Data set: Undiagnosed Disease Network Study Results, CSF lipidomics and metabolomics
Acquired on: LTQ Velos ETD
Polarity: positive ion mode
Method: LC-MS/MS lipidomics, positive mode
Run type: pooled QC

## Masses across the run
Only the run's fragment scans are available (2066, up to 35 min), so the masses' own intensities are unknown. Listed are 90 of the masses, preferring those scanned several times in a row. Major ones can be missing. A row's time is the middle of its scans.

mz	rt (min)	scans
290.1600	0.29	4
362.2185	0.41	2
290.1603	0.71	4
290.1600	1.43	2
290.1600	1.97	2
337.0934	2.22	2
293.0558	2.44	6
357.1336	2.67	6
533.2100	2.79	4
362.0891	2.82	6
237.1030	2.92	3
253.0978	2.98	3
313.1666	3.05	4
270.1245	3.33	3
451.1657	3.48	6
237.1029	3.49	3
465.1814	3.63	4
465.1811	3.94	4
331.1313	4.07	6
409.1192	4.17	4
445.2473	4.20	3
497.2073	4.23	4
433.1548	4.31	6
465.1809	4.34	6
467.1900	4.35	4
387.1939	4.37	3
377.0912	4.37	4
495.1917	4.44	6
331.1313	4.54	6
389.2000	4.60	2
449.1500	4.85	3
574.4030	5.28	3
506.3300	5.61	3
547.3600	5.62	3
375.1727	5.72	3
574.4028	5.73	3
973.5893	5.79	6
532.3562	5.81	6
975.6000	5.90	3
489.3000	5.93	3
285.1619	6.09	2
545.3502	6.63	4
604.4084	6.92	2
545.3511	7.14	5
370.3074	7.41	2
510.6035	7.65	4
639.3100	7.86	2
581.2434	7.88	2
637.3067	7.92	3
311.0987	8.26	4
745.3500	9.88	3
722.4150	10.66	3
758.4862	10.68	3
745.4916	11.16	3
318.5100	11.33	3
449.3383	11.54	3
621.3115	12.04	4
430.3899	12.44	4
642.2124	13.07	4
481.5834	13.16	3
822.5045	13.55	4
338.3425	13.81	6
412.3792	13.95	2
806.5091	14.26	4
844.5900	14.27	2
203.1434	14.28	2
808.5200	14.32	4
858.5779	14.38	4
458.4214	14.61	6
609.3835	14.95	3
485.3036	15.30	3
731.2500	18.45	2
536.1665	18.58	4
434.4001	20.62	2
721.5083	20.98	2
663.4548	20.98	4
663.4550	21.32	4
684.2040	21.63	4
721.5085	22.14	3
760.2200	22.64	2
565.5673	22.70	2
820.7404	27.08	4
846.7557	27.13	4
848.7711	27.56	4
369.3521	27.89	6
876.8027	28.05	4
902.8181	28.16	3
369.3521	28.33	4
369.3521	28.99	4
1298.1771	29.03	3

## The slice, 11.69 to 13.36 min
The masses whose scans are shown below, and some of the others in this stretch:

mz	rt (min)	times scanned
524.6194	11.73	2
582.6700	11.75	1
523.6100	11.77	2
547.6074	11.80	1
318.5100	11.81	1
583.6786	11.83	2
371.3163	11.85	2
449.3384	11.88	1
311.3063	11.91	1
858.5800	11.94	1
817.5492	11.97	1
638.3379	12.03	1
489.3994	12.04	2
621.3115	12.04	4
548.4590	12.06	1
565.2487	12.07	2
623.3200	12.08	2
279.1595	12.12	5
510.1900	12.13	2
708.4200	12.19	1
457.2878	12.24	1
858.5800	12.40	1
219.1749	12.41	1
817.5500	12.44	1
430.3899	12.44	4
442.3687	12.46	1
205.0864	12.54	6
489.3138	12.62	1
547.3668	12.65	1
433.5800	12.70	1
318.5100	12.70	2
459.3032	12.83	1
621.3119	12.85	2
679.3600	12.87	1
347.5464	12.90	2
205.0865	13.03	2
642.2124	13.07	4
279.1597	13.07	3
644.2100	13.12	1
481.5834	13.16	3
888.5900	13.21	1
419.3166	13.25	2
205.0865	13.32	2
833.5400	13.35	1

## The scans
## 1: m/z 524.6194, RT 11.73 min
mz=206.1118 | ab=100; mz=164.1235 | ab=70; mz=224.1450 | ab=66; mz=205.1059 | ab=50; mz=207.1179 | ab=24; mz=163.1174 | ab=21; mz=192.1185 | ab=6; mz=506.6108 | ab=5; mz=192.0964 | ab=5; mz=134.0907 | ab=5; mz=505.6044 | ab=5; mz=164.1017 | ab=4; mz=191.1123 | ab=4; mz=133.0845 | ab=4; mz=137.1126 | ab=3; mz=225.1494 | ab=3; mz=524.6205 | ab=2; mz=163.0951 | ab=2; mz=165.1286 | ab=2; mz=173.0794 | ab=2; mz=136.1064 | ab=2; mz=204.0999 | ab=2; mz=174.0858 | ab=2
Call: Reads as inorganic or metal-containing ion. This scan alone may not settle the call.

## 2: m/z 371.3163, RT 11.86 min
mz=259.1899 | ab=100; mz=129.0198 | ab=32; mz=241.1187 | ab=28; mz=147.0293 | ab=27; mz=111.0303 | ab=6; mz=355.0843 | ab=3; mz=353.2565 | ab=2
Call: Composition C22H43O4+; not identified further. This scan alone may not settle the call.

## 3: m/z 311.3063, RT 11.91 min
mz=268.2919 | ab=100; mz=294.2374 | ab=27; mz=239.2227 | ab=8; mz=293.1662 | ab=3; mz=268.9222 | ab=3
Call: Composition C19H39N2O+; not identified further. This scan alone may not settle the call. Some main peaks are unassigned, so the spectrum may be mixed.

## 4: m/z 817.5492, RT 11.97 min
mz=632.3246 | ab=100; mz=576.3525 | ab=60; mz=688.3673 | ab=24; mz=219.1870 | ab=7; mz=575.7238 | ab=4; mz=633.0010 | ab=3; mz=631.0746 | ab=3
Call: Ion formula probably C48H73N4O7+. This scan alone may not settle the call.

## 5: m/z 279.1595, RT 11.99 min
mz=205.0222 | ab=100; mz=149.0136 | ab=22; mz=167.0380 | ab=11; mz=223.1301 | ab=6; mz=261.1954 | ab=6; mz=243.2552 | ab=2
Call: Composition C16H23O4+; not identified further. This scan alone may not settle the call. Some main peaks are unassigned, so the spectrum may be mixed.

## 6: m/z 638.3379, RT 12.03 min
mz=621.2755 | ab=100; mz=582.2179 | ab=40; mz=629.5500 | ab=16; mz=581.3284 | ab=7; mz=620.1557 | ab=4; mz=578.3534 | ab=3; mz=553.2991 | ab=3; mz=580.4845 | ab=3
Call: Composition C33H54NO7P2+; not identified further. Another ion of the same compound would help confirm this. Some main peaks are unassigned, so the spectrum may be mixed.

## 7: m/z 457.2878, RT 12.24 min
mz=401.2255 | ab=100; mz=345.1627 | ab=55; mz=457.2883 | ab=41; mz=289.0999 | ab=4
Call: Ion C28H42O3P+, likely [M+H]+ of C28H41O3P; structure open.
Annotated peaks: m/z 457.2883 precursor | m/z 401.2255 C24H34O3P+ (loss of C4H8) | m/z 345.1627 C20H26O3P+ | m/z 289.0999 C16H18O3P+
Candidates for C28H41O3P [M+H]+, with the chance of each: CC(C)(C)c1cc(C(C)(C)C)c2op(O)oc3c(C(C)(C)C)cc(C(C)(C)C)cc3c2c1: 27% | not listed: 73%

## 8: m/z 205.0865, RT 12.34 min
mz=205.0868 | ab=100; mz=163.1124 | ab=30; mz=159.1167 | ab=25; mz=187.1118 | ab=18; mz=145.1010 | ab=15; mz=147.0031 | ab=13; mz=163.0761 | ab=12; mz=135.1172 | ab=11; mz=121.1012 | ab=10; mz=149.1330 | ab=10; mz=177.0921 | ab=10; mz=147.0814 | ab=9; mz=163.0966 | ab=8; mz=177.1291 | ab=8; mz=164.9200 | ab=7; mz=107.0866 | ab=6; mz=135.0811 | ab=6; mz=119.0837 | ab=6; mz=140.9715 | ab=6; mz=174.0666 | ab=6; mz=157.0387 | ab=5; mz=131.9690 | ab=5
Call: Ion formula probably C12H13O3+. This scan alone may not settle the call.

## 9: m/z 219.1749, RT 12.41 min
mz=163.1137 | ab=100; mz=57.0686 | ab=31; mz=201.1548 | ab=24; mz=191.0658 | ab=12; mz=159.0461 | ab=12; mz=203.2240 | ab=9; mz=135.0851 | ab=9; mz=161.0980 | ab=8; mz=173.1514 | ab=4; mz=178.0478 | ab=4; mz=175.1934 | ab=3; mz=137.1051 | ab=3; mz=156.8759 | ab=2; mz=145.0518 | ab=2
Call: Ion formula probably C15H23O+. This scan alone may not settle the call.

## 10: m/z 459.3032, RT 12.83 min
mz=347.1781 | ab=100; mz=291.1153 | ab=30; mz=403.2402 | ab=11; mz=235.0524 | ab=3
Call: Ion formula probably C28H44O3P+. Likely class: Benzene and substituted derivatives.
Annotated peaks: m/z 403.2402 C24H36O3P+ (loss of C4H8) | m/z 347.1781 C20H28O3P+ | m/z 291.1153 C16H20O3P+
Candidates for C28H43O3P [M+H]+, with the chance of each: bis(2,4-ditert-butylphenyl) hydrogen phosphite, CC(C)(C)c1ccc(OP(O)Oc2ccc(C(C)(C)C)cc2C(C)(C)C)c(C(C)(C)C)c1: 45% | not listed: 55%

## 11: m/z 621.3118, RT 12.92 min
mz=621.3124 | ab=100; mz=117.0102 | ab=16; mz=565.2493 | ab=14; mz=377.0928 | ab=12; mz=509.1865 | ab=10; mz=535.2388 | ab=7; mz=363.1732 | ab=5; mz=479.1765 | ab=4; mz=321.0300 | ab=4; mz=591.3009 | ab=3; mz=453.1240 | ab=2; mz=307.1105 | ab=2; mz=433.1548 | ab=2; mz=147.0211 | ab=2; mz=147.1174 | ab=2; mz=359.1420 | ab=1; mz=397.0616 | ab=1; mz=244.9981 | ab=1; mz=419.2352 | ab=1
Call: Ion C33H51O7P2+, likely [M+H]+ of C33H50O7P2; structure open. This scan alone may not settle the call.
Annotated peaks: m/z 621.3124 precursor | m/z 591.3009 C32H49O6P2+ (loss of CH2O) | m/z 565.2493 C29H43O7P2+ (loss of C4H8) | m/z 535.2388 C28H41O6P2+ (loss of C5H10O) | m/z 509.1865 C25H35O7P2+ | m/z 479.1765 C24H33O6P2+ | m/z 453.1240 C21H27O7P2+ | m/z 433.1548 C19H31O7P2+ | m/z 397.0616 C17H19O7P2+ | m/z 377.0928 C15H23O7P2+ | m/z 363.1732 C20H28O4P+ | m/z 359.1420 C20H24O4P+ | m/z 321.0300 C11H15O7P2+ | m/z 307.1105 C16H20O4P+ | m/z 244.9981 C5H11O7P2+ | m/z 147.1174 C11H15+ | m/z 147.0211 C5H8O3P+
Candidates for C33H50O7P2 [M+H]+, with the chance of each: CC(C)(C)c1ccc(OP2OCC3(CO2)COP(=O)(Oc2ccc(C(C)(C)C)cc2C(C)(C)C)OC3)c(C(C)(C)C)c1: 29% | CC(C)(C)c1ccc(OP2(=O)OCC3(CO2)COP(=O)(c2ccc(C(C)(C)C)cc2C(C)(C)C)OC3)c(C(C)(C)C)c1 (in silico): 3% | not listed: 68%

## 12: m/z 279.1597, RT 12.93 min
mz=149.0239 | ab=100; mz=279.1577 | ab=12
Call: Tentatively Dibutyl phthalate, CCCCOC(=O)c1ccccc1C(=O)OCCCC or a related isomer (C16H22O4, [M+H]+). Likely class: Benzene and substituted derivatives.
Annotated peaks: m/z 279.1577 precursor | m/z 149.0239 C8H5O3+

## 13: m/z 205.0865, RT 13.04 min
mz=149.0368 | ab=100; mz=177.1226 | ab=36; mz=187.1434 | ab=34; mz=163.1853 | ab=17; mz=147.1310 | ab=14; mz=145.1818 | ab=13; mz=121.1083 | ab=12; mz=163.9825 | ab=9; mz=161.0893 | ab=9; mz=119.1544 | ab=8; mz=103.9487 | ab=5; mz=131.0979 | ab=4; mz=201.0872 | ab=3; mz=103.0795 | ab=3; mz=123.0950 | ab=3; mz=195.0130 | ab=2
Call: Ion formula probably C12H13O3+. This scan alone may not settle the call. Some main peaks are unassigned, so the spectrum may be mixed.

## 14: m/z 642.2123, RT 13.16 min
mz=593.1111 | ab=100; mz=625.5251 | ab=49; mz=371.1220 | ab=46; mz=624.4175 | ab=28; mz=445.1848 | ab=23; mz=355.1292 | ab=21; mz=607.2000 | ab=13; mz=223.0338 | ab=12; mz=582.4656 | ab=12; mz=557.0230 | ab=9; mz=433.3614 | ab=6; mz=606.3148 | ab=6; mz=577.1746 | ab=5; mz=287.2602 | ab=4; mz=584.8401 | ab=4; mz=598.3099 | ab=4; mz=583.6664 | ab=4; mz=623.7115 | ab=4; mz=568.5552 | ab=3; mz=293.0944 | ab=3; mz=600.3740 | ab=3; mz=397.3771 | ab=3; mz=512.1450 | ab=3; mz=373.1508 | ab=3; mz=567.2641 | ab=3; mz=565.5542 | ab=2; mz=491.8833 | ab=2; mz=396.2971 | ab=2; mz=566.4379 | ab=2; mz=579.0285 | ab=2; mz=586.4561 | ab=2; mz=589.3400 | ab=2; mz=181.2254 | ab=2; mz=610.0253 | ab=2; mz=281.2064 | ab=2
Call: Reads as siloxane background ion. This scan alone may not settle the call.

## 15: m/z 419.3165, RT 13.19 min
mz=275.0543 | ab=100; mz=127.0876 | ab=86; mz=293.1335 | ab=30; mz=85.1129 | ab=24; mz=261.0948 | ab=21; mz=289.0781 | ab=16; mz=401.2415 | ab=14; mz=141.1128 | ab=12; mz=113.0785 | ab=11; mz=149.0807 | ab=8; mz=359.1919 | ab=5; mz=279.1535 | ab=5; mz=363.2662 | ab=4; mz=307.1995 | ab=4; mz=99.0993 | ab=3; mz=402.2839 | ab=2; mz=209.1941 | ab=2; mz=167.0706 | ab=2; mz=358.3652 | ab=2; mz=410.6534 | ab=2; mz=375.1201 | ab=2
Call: Ion formula probably C26H43O4+. This scan alone may not settle the call. Some main peaks are unassigned, so the spectrum may be mixed.

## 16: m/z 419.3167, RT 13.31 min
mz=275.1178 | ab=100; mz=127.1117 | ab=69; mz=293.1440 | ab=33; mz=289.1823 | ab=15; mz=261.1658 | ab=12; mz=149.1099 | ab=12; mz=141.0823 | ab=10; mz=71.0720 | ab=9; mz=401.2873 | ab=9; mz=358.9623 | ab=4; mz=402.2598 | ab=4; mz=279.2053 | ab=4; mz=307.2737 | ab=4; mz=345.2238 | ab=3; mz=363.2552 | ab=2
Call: Ion formula probably C26H43O4+. This scan alone may not settle the call. Some main peaks are unassigned, so the spectrum may be mixed.

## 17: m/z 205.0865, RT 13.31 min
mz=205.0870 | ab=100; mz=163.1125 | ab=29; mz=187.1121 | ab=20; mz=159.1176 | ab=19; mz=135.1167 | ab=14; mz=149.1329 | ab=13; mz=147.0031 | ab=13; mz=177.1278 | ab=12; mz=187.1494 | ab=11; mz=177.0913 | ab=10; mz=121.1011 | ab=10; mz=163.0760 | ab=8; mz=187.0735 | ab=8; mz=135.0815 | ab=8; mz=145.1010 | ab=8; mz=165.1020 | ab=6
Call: Ion formula probably C12H13O3+. This scan alone may not settle the call.

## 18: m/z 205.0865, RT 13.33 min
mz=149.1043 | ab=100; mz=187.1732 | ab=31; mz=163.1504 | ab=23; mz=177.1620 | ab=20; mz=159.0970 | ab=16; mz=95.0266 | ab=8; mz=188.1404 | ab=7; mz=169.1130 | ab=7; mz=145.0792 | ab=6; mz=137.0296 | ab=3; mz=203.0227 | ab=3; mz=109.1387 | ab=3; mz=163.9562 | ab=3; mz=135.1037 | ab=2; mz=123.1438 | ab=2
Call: Ion formula probably C12H13O3+. This scan alone may not settle the call. Some main peaks are unassigned, so the spectrum may be mixed.

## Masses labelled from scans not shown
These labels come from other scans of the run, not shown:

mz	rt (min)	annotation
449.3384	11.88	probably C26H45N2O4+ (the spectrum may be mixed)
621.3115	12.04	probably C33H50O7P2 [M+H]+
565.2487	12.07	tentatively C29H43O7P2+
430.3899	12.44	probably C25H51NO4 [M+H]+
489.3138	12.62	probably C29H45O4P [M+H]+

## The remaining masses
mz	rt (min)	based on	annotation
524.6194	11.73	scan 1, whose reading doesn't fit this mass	unknown
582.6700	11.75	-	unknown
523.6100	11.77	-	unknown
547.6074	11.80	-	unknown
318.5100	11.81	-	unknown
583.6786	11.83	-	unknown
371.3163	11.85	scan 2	probably C22H43O4+
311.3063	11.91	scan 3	probably C19H39N2O+ (the spectrum may be mixed)
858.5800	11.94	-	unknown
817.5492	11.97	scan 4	tentatively C48H73N4O7+
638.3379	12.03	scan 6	probably C33H54NO7P2+ (the spectrum may be mixed)
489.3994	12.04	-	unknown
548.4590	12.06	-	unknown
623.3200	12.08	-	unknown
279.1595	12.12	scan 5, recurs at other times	probably C16H23O4+ (the spectrum may be mixed) (perhaps background, or a peak's tail)
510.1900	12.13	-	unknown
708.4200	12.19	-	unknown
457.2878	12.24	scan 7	probably C28H41O3P [M+H]+
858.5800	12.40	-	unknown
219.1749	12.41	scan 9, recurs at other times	tentatively C15H23O+ (perhaps background, or a peak's tail)
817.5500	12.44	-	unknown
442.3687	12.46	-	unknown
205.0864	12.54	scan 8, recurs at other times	tentatively C12H13O3+ (perhaps background, or a peak's tail)
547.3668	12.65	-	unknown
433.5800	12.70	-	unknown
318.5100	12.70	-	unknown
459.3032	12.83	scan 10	tentatively C28H44O3P+
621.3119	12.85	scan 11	probably C33H50O7P2 [M+H]+
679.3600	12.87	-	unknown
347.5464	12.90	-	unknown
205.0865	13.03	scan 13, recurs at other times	tentatively C12H13O3+ (the spectrum may be mixed) (perhaps background, or a peak's tail)
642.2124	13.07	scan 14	probably a siloxane background ion
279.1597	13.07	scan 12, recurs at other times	tentatively Dibutyl phthalate or an isomer, C16H22O4 [M+H]+, usually a lab contaminant (perhaps background, or a peak's tail)
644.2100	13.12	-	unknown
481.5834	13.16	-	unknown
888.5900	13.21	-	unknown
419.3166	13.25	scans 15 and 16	tentatively C26H43O4+ (the spectrum may be mixed)
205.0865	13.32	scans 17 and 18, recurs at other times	tentatively C12H13O3+ (perhaps background, or a peak's tail)
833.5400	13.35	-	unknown